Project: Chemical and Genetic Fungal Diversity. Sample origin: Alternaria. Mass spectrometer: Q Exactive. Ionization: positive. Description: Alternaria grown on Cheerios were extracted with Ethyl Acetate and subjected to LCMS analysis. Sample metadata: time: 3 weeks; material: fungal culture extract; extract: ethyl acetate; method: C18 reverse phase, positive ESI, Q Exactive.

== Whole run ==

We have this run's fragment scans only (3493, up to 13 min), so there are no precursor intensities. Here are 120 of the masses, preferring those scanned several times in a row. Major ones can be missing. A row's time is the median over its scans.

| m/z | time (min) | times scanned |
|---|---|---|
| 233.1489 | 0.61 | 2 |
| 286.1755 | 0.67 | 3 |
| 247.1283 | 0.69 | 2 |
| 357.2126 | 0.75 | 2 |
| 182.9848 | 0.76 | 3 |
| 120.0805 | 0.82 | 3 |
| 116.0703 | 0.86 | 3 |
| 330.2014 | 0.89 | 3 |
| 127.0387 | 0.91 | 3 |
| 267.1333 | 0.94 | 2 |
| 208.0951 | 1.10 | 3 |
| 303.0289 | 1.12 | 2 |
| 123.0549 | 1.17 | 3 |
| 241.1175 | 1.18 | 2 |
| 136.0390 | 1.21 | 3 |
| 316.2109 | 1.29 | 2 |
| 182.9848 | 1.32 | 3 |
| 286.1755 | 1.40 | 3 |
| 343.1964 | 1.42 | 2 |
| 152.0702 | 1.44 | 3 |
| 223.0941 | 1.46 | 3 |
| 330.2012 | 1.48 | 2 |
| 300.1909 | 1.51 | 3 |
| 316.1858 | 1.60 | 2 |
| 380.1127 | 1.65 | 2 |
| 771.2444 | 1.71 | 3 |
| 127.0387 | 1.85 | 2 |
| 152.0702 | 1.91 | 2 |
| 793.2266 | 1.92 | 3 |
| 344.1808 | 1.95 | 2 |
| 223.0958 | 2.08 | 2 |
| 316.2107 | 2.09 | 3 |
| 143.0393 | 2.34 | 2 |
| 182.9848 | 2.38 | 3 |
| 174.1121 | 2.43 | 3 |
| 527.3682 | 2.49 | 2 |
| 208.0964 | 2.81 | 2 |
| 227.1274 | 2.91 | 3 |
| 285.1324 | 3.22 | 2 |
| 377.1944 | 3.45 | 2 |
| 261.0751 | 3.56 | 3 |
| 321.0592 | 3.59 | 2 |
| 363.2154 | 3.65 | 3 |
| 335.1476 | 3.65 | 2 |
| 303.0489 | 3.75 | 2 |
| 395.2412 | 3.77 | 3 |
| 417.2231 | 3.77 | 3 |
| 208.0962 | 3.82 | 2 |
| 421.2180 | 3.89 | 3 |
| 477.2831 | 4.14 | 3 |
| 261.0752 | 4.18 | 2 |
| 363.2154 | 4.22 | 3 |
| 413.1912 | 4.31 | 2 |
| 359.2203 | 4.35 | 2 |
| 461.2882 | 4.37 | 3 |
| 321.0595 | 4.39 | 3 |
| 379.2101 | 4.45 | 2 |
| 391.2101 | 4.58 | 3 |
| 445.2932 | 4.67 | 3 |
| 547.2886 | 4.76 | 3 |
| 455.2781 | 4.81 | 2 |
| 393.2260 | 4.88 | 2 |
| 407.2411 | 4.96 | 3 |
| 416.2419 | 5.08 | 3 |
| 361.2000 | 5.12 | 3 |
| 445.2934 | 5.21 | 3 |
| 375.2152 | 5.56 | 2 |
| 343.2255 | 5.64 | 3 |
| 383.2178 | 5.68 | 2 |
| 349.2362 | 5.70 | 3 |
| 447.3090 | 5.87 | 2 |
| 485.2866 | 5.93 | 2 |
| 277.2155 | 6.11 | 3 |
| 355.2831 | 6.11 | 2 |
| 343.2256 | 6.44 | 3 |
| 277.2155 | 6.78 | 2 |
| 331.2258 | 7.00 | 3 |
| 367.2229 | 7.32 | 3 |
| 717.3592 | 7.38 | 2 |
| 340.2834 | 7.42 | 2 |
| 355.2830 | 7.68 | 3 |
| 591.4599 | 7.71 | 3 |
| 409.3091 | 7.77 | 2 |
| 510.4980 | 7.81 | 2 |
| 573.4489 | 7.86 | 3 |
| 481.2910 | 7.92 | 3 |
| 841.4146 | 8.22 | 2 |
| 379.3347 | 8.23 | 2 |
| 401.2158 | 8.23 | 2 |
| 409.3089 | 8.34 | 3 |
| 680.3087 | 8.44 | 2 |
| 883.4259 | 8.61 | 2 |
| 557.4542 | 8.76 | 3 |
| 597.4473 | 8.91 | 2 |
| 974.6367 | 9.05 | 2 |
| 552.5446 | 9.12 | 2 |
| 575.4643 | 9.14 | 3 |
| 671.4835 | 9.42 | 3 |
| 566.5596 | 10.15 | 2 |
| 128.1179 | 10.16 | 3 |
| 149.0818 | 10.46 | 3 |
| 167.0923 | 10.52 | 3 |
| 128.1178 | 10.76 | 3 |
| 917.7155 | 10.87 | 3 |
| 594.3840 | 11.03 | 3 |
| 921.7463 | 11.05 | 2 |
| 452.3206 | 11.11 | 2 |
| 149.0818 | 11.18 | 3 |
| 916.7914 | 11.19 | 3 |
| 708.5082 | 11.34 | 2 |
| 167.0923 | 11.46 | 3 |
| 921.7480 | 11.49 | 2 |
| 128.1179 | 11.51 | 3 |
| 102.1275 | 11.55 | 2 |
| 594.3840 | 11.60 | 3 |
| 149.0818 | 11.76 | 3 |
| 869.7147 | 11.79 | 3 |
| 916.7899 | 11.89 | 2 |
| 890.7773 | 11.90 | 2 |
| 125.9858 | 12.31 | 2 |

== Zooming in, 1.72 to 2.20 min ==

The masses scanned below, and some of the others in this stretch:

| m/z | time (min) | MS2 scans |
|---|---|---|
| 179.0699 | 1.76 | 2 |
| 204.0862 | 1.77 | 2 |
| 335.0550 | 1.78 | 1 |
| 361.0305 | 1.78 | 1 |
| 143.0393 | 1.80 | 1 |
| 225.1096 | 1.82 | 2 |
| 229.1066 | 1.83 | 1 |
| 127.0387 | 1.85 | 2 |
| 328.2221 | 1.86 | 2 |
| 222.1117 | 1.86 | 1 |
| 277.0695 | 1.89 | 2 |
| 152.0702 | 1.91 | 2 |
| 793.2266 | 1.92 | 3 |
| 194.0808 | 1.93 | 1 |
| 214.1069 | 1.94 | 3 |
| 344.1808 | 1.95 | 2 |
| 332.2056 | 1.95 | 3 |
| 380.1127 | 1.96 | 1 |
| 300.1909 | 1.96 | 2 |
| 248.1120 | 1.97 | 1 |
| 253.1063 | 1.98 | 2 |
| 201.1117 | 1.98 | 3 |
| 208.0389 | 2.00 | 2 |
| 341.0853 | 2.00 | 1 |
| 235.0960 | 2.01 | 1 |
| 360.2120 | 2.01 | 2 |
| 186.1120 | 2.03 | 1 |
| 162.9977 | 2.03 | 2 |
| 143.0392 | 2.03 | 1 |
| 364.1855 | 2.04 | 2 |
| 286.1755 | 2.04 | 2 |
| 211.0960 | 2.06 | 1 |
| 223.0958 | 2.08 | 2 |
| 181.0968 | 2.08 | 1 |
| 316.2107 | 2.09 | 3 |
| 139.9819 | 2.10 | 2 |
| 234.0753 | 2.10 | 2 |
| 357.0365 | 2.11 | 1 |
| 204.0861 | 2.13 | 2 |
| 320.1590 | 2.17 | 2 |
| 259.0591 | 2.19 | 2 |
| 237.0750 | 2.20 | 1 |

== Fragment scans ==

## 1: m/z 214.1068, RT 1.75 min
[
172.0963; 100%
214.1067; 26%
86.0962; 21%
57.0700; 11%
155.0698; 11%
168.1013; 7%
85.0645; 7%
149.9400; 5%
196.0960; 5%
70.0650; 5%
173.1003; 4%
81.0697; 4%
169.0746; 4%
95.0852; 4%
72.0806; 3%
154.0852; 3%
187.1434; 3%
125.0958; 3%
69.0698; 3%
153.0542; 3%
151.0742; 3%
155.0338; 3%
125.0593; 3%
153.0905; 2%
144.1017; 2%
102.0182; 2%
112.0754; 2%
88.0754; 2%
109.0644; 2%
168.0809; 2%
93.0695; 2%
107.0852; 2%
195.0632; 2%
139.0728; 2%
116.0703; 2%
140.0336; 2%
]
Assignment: Peaks explained: 172.0963 C8H14NO3+, 168.1013 C9H14NO2+, 155.0698 C8H11O3+, 86.0962 C5H12N+, 85.0645 C5H9O+, 57.0700 C4H9+. C10H16NO4+; most likely C10H15NO4 as [M+H]+. No structure assigned. (p = 0.77)

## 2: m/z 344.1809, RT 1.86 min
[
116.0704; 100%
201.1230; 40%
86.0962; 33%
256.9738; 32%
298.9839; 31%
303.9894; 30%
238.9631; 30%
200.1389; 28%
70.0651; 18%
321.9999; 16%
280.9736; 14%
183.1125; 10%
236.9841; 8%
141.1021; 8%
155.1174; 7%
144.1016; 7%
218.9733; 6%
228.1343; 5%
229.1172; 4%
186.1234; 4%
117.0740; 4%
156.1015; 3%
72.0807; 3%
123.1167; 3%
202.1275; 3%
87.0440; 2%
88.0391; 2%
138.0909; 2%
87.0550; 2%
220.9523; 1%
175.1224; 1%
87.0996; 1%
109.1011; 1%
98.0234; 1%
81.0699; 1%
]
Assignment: Fragment formulas: 201.1230 C9H17N2O3+, 200.1389 C9H18N3O2+, 116.0704 C5H10NO2+, 86.0962 C5H12N+. C15H26N3O6+; most likely C15H25N3O6 as [M+H]+. No structure assigned. (p = 0.83). Likely class: Carboxylic acids and derivatives.
Candidates for C15H25N3O6 [M+H]+, with the chance of each: Asp-Ile-Pro, CCC(C)C(NC(=O)C(N)CC(=O)O)C(=O)N1CCCC1C(=O)O (0.21); Asp-Leu-Pro, CC(C)CC(NC(=O)C(N)CC(=O)O)C(=O)N1CCCC1C(=O)O (0.11); Ile-Asp-Pro, CCC(C)C(N)C(=O)NC(CC(=O)O)C(=O)N1CCCC1C(=O)O (0.10); Leu-Asp-Pro, CC(C)CC(N)C(=O)NC(CC(=O)O)C(=O)N1CCCC1C(=O)O (0.05); Glu-Val-Pro, CC(C)C(NC(=O)C(N)CCC(=O)O)C(=O)N1CCCC1C(=O)O (0.05); other (0.48)

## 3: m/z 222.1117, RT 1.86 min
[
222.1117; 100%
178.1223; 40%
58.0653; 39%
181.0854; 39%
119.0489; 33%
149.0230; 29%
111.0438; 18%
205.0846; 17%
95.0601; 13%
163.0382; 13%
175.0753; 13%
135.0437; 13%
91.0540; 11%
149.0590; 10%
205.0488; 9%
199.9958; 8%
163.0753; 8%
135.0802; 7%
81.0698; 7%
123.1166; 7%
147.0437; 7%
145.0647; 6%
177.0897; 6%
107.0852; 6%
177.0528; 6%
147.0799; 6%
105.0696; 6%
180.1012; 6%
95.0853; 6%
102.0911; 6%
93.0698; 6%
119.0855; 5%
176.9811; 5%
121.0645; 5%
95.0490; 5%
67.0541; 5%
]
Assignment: Fragments: 205.0846 C12H13O3+, 181.0854 C10H13O3+, 178.1223 C11H16NO+, 149.0230 C8H5O3+, 119.0489 C8H7O+, 111.0438 C6H7O2+. Composition C12H16NO3+; not identified further. (p = 1.00)

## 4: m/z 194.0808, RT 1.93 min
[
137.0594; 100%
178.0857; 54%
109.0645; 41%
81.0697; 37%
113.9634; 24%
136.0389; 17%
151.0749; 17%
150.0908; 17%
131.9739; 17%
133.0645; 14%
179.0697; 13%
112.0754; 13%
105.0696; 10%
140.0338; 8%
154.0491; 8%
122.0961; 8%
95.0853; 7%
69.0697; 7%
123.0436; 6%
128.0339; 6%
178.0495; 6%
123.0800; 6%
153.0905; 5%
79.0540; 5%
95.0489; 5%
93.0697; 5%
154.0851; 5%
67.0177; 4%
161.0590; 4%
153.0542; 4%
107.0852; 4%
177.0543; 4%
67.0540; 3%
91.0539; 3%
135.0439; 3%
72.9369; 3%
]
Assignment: Assigned product ions: 137.0594 C8H9O2+, 109.0645 C7H9O+, 81.0697 C6H9+. Composition C10H12NO3+; not identified further. (p = 0.96)

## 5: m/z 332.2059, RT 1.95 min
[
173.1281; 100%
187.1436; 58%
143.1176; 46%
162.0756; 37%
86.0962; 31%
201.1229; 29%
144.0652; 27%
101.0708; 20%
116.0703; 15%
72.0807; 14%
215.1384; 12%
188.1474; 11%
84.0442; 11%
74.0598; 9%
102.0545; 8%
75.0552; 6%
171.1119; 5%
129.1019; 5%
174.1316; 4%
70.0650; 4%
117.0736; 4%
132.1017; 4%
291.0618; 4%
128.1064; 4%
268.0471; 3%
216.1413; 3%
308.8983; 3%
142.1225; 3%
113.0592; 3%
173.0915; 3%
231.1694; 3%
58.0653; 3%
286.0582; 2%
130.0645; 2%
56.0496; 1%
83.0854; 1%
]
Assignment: Best ion formula, uncertain: C16H30NO6+. This scan alone may not settle the call. Some main peaks are unassigned, so the spectrum may be mixed.

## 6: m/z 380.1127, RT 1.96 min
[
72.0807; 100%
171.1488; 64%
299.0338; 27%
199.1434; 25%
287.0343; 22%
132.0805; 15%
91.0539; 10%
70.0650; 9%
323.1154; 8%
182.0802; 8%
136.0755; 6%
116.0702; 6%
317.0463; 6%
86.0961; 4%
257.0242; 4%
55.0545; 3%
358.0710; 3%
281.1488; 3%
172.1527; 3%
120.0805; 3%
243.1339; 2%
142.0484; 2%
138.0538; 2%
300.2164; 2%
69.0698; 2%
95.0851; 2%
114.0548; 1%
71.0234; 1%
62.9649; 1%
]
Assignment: Fragments with one fitting formula: 171.1488 C9H19N2O+, 132.0805 C9H10N+, 91.0539 C7H7+, 72.0807 C4H10N+, 70.0650 C4H8N+.

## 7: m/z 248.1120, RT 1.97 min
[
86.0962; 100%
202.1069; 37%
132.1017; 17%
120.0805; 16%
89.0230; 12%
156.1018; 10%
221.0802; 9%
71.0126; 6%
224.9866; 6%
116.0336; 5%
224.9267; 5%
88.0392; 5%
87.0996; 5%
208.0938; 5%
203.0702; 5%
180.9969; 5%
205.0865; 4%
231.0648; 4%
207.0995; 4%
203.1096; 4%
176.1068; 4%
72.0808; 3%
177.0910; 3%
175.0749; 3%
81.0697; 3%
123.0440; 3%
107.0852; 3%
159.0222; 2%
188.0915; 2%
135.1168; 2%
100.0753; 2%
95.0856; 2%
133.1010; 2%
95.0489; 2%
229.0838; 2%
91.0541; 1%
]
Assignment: Fragment formulas: 202.1069 C9H16NO4+, 156.1018 C8H14NO2+, 132.1017 C6H14NO2+, 120.0805 C8H10N+, 89.0230 C3H5O3+, 86.0962 C5H12N+. C10H18NO6+; most likely C10H17NO6 as [M+H]+. No structure assigned. (p = 0.98) Likely class: Carboxylic acids and derivatives.

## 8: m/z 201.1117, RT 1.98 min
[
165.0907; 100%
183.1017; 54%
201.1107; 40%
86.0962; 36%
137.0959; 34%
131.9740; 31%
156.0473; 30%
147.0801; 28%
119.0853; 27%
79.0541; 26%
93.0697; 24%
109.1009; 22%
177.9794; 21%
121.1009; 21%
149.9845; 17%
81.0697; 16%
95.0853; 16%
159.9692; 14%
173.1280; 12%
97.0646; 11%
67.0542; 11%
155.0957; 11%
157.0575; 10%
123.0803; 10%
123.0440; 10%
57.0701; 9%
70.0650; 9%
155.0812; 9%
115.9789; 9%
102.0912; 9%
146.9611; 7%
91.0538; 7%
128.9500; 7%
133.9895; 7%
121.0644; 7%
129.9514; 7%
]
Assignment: Precursor loses H2O to 183.1017, 2 H2O to 165.0907, 3 H2O to 147.0801, CH2O2 + H2O to 137.0959. Fragments with one fitting formula: 137.0959 C9H13O+, 121.1009 C9H13+, 109.1009 C8H13+, 93.0697 C7H9+, 79.0541 C6H7+.

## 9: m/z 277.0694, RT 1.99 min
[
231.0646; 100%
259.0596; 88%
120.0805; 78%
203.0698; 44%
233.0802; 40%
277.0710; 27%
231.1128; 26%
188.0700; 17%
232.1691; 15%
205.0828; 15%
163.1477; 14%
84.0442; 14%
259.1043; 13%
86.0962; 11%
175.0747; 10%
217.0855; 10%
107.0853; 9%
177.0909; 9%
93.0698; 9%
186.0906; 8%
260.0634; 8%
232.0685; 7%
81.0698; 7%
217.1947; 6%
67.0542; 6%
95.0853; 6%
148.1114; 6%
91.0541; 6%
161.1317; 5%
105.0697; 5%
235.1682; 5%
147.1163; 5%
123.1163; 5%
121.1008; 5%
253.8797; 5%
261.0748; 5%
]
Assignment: Precursor loses H2O to 259.0596, CO2 to 233.0802, CH2O2 to 231.0646, C2H2O3 to 203.0698. Fragments with one fitting formula: 107.0853 C8H11+, 93.0698 C7H9+, 86.0962 C5H12N+, 84.0442 C4H6NO+, 81.0698 C6H9+.

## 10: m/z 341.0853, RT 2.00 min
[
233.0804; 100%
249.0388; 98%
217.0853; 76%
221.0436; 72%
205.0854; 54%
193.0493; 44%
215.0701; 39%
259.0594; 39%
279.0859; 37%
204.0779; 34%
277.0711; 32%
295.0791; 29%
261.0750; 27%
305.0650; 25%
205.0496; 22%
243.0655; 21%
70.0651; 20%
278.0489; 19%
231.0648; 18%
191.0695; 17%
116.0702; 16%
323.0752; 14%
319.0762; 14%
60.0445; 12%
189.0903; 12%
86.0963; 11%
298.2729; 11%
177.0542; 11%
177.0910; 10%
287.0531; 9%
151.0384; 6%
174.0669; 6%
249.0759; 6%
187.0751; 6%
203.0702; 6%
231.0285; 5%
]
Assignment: Assigned ions: 249.0388 C12H9O6+, 233.0804 C13H13O4+, 217.0853 C13H13O3+. C15H17O9+ fits the precursor's mass; [M+H]+ of C15H16O9. Structure not assigned.

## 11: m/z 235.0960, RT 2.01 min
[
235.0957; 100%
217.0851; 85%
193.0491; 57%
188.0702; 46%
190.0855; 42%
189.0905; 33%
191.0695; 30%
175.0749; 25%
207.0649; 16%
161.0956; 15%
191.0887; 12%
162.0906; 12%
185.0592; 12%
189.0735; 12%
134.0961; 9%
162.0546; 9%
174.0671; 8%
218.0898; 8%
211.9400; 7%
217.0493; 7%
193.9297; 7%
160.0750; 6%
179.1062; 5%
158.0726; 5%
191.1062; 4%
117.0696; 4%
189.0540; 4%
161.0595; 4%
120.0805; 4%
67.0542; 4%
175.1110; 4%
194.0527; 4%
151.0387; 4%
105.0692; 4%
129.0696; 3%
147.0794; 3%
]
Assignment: Fragment formulas: 217.0851 C13H13O3+, 193.0491 C10H9O4+, 191.0695 C11H11O3+, 189.0905 C12H13O2+. C13H15O4+; most likely C13H14O4 as [M+H]+. No structure assigned. (p = 0.90)

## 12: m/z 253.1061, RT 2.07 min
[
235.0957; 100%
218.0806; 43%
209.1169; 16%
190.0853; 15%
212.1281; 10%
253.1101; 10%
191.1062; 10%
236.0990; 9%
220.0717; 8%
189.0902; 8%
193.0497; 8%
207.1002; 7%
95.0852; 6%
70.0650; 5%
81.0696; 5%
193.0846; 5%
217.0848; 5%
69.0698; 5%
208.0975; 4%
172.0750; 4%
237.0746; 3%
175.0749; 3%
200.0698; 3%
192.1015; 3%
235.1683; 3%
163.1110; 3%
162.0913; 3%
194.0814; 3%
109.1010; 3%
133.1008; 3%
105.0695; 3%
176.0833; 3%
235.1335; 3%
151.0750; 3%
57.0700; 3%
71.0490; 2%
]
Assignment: C13H17O5+; most likely C13H16O5 as [M+H]+. No structure assigned. (p = 0.94)

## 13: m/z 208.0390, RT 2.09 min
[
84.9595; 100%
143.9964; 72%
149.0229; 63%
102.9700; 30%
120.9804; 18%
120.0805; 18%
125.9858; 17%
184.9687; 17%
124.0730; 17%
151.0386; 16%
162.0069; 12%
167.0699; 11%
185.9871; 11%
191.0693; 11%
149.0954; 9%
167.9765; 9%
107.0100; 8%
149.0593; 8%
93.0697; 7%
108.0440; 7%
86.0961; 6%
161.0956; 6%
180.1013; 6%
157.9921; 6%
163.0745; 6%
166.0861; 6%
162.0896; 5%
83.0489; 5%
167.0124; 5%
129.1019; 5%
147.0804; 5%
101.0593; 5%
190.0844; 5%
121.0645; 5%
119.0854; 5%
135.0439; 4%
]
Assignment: Reads as inorganic or metal-containing ion. This scan alone may not settle the call. (p = 0.78)

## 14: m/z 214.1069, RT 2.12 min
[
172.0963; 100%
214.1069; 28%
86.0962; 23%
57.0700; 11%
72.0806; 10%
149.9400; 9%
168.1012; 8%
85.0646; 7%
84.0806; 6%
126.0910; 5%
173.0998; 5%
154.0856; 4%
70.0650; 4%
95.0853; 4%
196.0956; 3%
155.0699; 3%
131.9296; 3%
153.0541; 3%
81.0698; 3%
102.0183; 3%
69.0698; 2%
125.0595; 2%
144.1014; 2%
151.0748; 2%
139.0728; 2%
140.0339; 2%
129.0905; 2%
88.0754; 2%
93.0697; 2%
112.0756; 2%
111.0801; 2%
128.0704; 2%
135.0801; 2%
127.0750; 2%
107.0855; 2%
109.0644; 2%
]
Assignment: Assigned ions: 172.0963 C8H14NO3+, 168.1012 C9H14NO2+, 86.0962 C5H12N+, 85.0646 C5H9O+, 72.0806 C4H10N+, 57.0700 C4H9+. Composition C10H16NO4+; not identified further. (p = 1.00)

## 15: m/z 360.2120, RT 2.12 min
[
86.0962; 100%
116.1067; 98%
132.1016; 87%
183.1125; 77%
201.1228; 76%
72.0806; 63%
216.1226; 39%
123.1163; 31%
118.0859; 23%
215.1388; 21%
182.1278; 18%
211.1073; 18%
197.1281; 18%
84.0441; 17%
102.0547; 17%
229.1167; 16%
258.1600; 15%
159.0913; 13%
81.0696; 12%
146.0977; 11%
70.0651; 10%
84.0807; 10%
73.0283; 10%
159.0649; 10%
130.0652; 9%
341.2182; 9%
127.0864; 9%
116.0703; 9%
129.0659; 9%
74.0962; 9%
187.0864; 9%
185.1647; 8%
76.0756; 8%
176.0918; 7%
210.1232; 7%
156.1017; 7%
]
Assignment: Assigned ions: 201.1228 C9H17N2O3+, 183.1125 C9H15N2O2+, 132.1016 C6H14NO2+, 116.1067 C6H14NO+, 86.0962 C5H12N+, 72.0806 C4H10N+. [M+H]+ of C16H29N3O6; a weak lead is Glu-Val-Leu, CC(C)CC(NC(=O)C(NC(=O)C(N)CCC(=O)O)C(C)C)C(=O)O or something close to it. (p = 0.52).
Candidates for C16H29N3O6 [M+H]+, with the chance of each: Glu-Val-Leu, CC(C)CC(NC(=O)C(NC(=O)C(N)CCC(=O)O)C(C)C)C(=O)O (0.35); Glu-Val-Ile, CCC(C)C(NC(=O)C(NC(=O)C(N)CCC(=O)O)C(C)C)C(=O)O (0.05); other (0.60)

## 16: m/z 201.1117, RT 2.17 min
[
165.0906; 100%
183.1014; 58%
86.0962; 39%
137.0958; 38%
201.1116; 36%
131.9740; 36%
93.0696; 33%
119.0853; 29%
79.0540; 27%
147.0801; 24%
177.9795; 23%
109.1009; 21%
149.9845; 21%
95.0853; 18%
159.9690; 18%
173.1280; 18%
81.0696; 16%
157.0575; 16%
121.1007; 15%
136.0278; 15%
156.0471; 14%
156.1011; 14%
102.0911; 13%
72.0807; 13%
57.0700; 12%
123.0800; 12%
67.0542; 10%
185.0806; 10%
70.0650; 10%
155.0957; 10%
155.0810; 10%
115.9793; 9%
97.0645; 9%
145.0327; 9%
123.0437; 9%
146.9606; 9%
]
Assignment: Precursor loses H2O to 183.1014, 2 H2O to 165.0906, 3 H2O to 147.0801, CH2O2 + H2O to 137.0958. Fragments with one fitting formula: 137.0958 C9H13O+, 109.1009 C8H13+, 95.0853 C7H11+, 93.0696 C7H9+, 79.0540 C6H7+.

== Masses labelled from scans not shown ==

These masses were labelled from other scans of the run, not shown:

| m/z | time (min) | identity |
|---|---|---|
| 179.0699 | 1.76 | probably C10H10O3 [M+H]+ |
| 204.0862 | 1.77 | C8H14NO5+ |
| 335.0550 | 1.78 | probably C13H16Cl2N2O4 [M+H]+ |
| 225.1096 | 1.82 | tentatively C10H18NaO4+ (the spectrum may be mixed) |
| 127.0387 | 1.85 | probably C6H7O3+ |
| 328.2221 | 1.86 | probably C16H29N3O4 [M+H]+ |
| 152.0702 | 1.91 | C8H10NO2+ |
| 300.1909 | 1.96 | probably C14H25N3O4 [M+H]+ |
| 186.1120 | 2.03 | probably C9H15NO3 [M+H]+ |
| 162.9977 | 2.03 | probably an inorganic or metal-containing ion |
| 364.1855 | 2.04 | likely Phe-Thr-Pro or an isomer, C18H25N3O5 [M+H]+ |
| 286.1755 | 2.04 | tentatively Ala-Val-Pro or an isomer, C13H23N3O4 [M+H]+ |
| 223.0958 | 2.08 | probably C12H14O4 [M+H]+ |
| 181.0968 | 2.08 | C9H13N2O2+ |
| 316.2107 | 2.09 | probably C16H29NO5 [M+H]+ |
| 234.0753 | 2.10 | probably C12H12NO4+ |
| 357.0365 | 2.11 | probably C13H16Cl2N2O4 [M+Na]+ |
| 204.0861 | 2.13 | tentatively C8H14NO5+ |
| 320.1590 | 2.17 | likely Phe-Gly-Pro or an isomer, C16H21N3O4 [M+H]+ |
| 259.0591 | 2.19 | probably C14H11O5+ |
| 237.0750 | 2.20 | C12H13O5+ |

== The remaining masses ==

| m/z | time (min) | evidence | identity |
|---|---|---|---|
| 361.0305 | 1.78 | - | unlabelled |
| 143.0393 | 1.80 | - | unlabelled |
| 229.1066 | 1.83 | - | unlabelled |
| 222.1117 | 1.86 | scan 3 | C12H16NO3+ |
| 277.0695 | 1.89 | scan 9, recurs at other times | unlabelled (perhaps background, or a peak's tail) |
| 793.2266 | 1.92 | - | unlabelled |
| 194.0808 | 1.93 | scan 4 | C10H12NO3+ |
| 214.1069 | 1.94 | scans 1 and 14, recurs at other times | probably C10H15NO4 [M+H]+ (perhaps background, or a peak's tail) |
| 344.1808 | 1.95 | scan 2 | probably C15H25N3O6 [M+H]+ |
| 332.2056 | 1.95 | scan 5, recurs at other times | tentatively C16H30NO6+ (the spectrum may be mixed) (perhaps background, or a peak's tail) |
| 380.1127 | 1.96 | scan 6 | unlabelled |
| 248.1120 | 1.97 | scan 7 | probably C10H17NO6 [M+H]+ |
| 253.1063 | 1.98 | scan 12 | probably C13H16O5 [M+H]+ |
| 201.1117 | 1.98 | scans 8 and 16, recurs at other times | unlabelled (perhaps background, or a peak's tail) |
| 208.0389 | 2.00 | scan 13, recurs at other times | probably an inorganic or metal-containing ion (perhaps background, or a peak's tail) |
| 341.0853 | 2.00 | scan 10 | probably C15H16O9 [M+H]+ |
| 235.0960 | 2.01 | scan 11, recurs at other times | probably C13H14O4 [M+H]+ (perhaps background, or a peak's tail) |
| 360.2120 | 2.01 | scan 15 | tentatively Glu-Val-Leu or an isomer, C16H29N3O6 [M+H]+ |
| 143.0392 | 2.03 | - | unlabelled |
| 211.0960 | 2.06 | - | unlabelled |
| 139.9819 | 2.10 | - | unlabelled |